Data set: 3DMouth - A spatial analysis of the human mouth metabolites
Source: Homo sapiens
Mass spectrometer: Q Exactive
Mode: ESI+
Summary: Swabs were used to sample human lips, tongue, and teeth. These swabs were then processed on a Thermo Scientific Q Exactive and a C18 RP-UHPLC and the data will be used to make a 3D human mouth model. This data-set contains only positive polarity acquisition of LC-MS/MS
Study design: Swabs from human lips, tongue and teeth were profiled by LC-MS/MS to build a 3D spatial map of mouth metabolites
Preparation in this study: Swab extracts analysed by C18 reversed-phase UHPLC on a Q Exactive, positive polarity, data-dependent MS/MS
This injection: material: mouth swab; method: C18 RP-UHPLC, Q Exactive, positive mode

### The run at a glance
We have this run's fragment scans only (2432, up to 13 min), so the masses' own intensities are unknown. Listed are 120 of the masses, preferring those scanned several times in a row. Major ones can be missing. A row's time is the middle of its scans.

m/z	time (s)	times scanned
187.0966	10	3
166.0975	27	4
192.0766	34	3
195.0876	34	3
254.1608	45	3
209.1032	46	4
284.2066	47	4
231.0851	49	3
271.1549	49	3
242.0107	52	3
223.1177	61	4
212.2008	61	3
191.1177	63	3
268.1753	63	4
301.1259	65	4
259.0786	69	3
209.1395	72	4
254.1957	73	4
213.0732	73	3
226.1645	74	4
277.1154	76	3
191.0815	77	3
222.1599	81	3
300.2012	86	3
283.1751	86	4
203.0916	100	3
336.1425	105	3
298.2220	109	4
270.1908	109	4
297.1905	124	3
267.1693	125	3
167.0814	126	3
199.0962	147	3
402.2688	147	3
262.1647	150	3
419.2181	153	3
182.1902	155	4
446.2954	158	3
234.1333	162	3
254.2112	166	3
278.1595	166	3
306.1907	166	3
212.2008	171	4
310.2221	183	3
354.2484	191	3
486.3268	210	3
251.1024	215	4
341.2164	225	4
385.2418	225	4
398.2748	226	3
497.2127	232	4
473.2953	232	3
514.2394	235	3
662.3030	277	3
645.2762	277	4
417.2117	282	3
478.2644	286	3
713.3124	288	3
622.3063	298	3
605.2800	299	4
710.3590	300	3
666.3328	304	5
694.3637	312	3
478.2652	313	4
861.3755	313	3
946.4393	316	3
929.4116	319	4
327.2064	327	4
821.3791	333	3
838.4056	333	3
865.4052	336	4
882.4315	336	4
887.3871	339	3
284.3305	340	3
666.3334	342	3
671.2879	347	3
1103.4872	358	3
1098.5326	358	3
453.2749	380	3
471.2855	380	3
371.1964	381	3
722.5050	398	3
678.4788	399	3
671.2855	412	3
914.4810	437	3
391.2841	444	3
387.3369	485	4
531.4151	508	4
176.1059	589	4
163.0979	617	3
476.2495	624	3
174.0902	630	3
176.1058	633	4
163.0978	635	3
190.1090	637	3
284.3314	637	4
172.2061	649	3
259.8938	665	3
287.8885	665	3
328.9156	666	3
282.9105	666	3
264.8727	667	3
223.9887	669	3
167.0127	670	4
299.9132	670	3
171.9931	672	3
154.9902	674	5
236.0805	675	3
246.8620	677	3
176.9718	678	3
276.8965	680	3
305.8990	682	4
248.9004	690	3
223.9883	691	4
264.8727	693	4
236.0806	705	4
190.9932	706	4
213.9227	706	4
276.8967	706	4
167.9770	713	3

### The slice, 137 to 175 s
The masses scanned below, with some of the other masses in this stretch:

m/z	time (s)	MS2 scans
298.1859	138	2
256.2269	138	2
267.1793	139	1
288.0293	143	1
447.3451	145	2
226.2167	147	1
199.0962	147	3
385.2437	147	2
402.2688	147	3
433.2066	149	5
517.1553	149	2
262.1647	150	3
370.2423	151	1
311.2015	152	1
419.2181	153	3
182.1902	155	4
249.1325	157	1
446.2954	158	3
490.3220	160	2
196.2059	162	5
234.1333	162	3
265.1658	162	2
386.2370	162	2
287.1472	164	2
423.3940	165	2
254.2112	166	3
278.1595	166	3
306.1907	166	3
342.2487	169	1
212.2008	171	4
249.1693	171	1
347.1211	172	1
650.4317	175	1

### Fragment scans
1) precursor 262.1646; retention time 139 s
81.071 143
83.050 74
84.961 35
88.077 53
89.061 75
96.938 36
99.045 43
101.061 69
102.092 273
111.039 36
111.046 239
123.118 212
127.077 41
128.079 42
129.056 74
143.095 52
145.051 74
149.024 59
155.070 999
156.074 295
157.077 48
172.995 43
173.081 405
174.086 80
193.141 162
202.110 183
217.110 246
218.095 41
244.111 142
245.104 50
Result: Ion formula probably C12H24NO5+.
Annotated peaks: 81.071 C6H9+; 83.050 C5H7O+; 89.061 C4H9O2+; 99.045 C5H7O2+; 101.061 C5H9O2+; 111.046 C6H7O2+; 123.118 C9H15+; 127.077 C7H11O2+; 129.056 C6H9O3+; 145.051 C6H9O4+; 202.110 C9H16NO4+ (C3H8O lost); 217.110 C10H17O5+ (C2H7N lost)

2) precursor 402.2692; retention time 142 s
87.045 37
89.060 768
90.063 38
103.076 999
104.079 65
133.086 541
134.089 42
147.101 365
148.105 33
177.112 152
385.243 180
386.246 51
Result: Likely COCCOCCOCCOCCOCCOCCOCCOCCO (C17H36O9, [M+NH4]+). Class: Organooxygen compounds.
Possible structures for C17H36O9 [M+NH4]+ (probability): COCCOCCOCCOCCOCCOCCOCCOCCO: 0.77; other: 0.23
Annotated peaks: 89.060 C4H9O2+; 103.076 C5H11O2+; 147.101 C7H15O3+; 177.112 C8H17O4+; 385.243 C17H37O9+ (NH3 lost)

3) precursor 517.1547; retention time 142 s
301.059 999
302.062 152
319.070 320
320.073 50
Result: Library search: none. Candidate ion formulas, none certain: C26H31O7P2+, score 0.38.

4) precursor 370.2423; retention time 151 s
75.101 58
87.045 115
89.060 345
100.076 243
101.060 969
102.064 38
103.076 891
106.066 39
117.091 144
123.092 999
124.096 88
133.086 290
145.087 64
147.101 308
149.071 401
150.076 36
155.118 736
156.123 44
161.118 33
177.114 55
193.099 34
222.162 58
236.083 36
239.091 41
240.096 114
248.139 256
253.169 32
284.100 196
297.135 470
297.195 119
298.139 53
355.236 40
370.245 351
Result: The ion is C16H36NO8+. A better scan would help confirm this.
Annotated peaks: 87.045 C4H7O2+; 89.060 C4H9O2+; 101.060 C5H9O2+; 103.076 C5H11O2+; 117.091 C6H13O2+; 145.087 C7H13O3+; 147.101 C7H15O3+; 177.114 C8H17O4+; 370.245 C16H36NO8+ precursor

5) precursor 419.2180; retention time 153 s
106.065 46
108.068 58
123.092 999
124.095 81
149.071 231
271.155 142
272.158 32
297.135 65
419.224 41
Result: Tentatively Cc1ccc(NC(=O)NC(C)c2ccccn2)cc1NC(=O)NC(C)c1ccccn1 or a related isomer (C23H26N6O2, [M+H]+). Class: Benzene and substituted derivatives.
Annotated peaks: 106.065 C7H8N+; 123.092 C7H11N2+; 149.071 C8H9N2O+; 271.155 C15H19N4O+; 297.135 C16H17N4O2+; 419.224 C23H27N6O2+ precursor

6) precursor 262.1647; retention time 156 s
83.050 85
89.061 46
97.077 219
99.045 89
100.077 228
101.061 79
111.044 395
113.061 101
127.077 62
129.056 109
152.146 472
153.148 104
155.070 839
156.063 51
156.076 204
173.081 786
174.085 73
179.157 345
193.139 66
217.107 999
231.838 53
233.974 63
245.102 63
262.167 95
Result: Ion formula probably C12H24NO5+. A better scan would help confirm this.
Annotated peaks: 83.050 C5H7O+; 89.061 C4H9O2+; 99.045 C5H7O2+; 101.061 C5H9O2+; 111.044 C6H7O2+; 113.061 C6H9O2+; 127.077 C7H11O2+; 129.056 C6H9O3+; 152.146 C10H18N+; 217.107 C10H17O5+ (C2H7N lost); 262.167 C12H24NO5+ precursor

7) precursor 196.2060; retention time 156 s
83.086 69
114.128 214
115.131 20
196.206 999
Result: Likely N,N-Dicyclohexylmethylamine, CN(C1CCCCC1)C1CCCCC1 (C13H25N, [M+H]+). Class: Organonitrogen compounds.
Possible structures for C13H25N [M+H]+ (probability): N,N-Dicyclohexylmethylamine, CN(C1CCCCC1)C1CCCCC1: 0.88; N-hept-6-enylcyclohexanamine, C=CCCCCCNC1CCCCC1: 0.05; other: 0.07
Annotated peaks: 83.086 C6H11+; 114.128 C7H16N+ (C6H10 lost); 196.206 C13H26N+ precursor

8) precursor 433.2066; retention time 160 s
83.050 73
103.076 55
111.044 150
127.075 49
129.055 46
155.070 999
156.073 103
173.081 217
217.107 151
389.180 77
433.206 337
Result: [M+H]+ of C20H32O10; best candidate, uncertain: 1,4,7,14,17,20-hexaoxacyclohexacosane-8,13,21,26-tetrone, O=C1CCCCC(=O)OCCOCCOC(=O)CCCCC(=O)OCCOCCO1. Class: Carboxylic acids and derivatives.
Possible structures for C20H32O10 [M+H]+ (probability): 1,4,7,14,17,20-hexaoxacyclohexacosane-8,13,21,26-tetrone, O=C1CCCCC(=O)OCCOCCOC(=O)CCCCC(=O)OCCOCCO1: 0.67; other: 0.33
Annotated peaks: 83.050 C5H7O+; 103.076 C5H11O2+; 111.044 C6H7O2+; 127.075 C7H11O2+; 129.055 C6H9O3+; 217.107 C10H17O5+; 389.180 C18H29O9+ (C2H4O lost); 433.206 C20H33O10+ precursor

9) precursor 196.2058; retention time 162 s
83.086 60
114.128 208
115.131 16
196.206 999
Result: Likely N,N-Dicyclohexylmethylamine, CN(C1CCCCC1)C1CCCCC1 (C13H25N, [M+H]+). Class: Organonitrogen compounds.
Possible structures for C13H25N [M+H]+ (probability): N,N-Dicyclohexylmethylamine, CN(C1CCCCC1)C1CCCCC1: 0.88; N-hept-6-enylcyclohexanamine, C=CCCCCCNC1CCCCC1: 0.05; other: 0.07
Annotated peaks: 83.086 C6H11+; 114.128 C7H16N+ (C6H10 lost); 196.206 C13H26N+ precursor

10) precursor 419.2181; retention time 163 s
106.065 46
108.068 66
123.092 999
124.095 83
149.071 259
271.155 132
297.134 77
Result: Tentatively Cc1ccc(NC(=O)NC(C)c2ccccn2)cc1NC(=O)NC(C)c1ccccn1 or a related isomer (C23H26N6O2, [M+H]+). Class: Benzene and substituted derivatives.
Annotated peaks: 106.065 C7H8N+; 123.092 C7H11N2+; 149.071 C8H9N2O+; 271.155 C15H19N4O+; 297.134 C16H17N4O2+

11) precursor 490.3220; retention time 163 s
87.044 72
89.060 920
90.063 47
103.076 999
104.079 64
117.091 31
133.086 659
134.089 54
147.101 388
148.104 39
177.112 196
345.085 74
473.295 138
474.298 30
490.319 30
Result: Likely COCCOCCOCCOCCOCCOCCOCCOCCOCCOCCO (C21H44O11, [M+NH4]+). Class: Organooxygen compounds.
Possible structures for C21H44O11 [M+NH4]+ (probability): COCCOCCOCCOCCOCCOCCOCCOCCOCCOCCO: 0.75; other: 0.25
Annotated peaks: 87.044 C4H7O2+; 89.060 C4H9O2+; 103.076 C5H11O2+; 147.101 C7H15O3+; 177.112 C8H17O4+; 473.295 C21H45O11+ (NH3 lost); 490.319 C21H48NO11+ precursor

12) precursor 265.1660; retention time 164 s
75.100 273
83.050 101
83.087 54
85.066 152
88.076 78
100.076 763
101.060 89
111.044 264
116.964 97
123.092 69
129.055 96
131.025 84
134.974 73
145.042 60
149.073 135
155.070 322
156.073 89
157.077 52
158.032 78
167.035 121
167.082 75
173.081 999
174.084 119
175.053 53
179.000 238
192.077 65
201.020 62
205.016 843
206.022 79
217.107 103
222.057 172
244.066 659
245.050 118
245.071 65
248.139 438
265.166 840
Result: Ion C13H21N4O2+, likely [M+H]+ of C13H20N4O2; structure open. Much of the strong signal is not assigned to this ion.

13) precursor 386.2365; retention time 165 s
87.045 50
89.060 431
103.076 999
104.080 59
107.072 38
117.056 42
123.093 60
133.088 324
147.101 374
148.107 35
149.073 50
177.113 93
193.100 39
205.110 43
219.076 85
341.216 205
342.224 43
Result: Ion C16H36NO9+, likely [M+NH4]+ of C16H32O9; structure open. Class: Carboxylic acids and derivatives.
Possible structures for C16H32O9 [M+NH4]+ (probability): COCCOCCOCCOCCOCCOCCOCCOC=O: 0.49; COCCOCCOCCOCCOCCOCCOCCC(=O)O: 0.17; other: 0.34
Annotated peaks: 87.045 C4H7O2+; 89.060 C4H9O2+; 103.076 C5H11O2+; 117.056 C5H9O3+; 147.101 C7H15O3+; 177.113 C8H17O4+; 205.110 C9H17O5+; 341.216 C15H33O8+ (CH3NO lost)

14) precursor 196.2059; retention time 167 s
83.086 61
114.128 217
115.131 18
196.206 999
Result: Likely N,N-Dicyclohexylmethylamine, CN(C1CCCCC1)C1CCCCC1 (C13H25N, [M+H]+). Class: Organonitrogen compounds.
Possible structures for C13H25N [M+H]+ (probability): N,N-Dicyclohexylmethylamine, CN(C1CCCCC1)C1CCCCC1: 0.88; N-hept-6-enylcyclohexanamine, C=CCCCCCNC1CCCCC1: 0.05; other: 0.07
Annotated peaks: 83.086 C6H11+; 114.128 C7H16N+ (C6H10 lost); 196.206 C13H26N+ precursor

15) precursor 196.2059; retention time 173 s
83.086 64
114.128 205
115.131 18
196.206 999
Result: Likely N,N-Dicyclohexylmethylamine, CN(C1CCCCC1)C1CCCCC1 (C13H25N, [M+H]+). Class: Organonitrogen compounds.
Possible structures for C13H25N [M+H]+ (probability): N,N-Dicyclohexylmethylamine, CN(C1CCCCC1)C1CCCCC1: 0.88; N-hept-6-enylcyclohexanamine, C=CCCCCCNC1CCCCC1: 0.05; other: 0.07
Annotated peaks: 83.086 C6H11+; 114.128 C7H16N+ (C6H10 lost); 196.206 C13H26N+ precursor

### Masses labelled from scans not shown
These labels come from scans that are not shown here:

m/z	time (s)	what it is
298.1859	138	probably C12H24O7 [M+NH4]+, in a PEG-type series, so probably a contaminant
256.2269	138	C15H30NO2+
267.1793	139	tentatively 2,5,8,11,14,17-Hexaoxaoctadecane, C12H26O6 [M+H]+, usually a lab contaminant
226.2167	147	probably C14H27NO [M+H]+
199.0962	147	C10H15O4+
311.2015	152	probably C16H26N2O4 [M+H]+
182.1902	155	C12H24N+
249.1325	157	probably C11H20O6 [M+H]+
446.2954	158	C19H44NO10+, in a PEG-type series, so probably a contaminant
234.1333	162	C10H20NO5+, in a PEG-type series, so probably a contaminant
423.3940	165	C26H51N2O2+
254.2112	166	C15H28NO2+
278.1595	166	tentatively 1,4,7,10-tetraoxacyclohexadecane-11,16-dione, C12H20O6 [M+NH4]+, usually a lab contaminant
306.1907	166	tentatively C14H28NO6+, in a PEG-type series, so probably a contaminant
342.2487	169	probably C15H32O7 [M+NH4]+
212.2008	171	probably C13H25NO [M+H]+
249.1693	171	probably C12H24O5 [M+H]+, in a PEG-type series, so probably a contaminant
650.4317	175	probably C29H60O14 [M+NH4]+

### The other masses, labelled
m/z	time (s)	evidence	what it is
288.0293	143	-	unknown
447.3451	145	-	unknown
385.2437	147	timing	probably [M+H]+ of the molecule that gives 402.2688 (likely COCCOCCOCCOCCOCCOCCOCCOCCO), usually a lab contaminant
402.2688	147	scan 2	likely COCCOCCOCCOCCOCCOCCOCCOCCO, C17H36O9 [M+NH4]+, usually a lab contaminant
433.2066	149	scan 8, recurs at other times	tentatively 1,4,7,14,17,20-hexaoxacyclohexacosane-8,13,21,26-tetrone, C20H32O10 [M+H]+, usually a lab contaminant (perhaps background, or a peak's tail)
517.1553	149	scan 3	unknown
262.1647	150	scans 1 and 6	tentatively C12H24NO5+, in a PEG-type series, so probably a contaminant
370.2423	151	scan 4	probably C16H36NO8+
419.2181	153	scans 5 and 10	tentatively Cc1ccc(NC(=O)NC(C)c2ccccn2)cc1NC(=O)NC(C)c1ccccn1 or an isomer, C23H26N6O2 [M+H]+
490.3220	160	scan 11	likely COCCOCCOCCOCCOCCOCCOCCOCCOCCOCCO, C21H44O11 [M+NH4]+, usually a lab contaminant
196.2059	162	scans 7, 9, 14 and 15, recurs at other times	likely N,N-Dicyclohexylmethylamine, C13H25N [M+H]+, usually a lab contaminant (perhaps background, or a peak's tail)
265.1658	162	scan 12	probably C13H20N4O2 [M+H]+ (the spectrum may be mixed)
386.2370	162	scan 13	probably C16H32O9 [M+NH4]+, in a PEG-type series, so probably a contaminant
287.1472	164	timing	probably [M+Na]+ of the molecule that gives 265.1658 (C13H20N4O2)
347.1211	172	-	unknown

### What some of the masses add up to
- At 147 s, 2 masses probably come from one molecule, likely COCCOCCOCCOCCOCCOCCOCCOCCO (C17H36O9), usually a lab contaminant: 402.2688 [M+NH4]+ and 385.2437 [M+H]+.
- At 162 s, 2 masses probably come from one molecule, C13H20N4O2: 265.1658 [M+H]+ and 287.1472 [M+Na]+.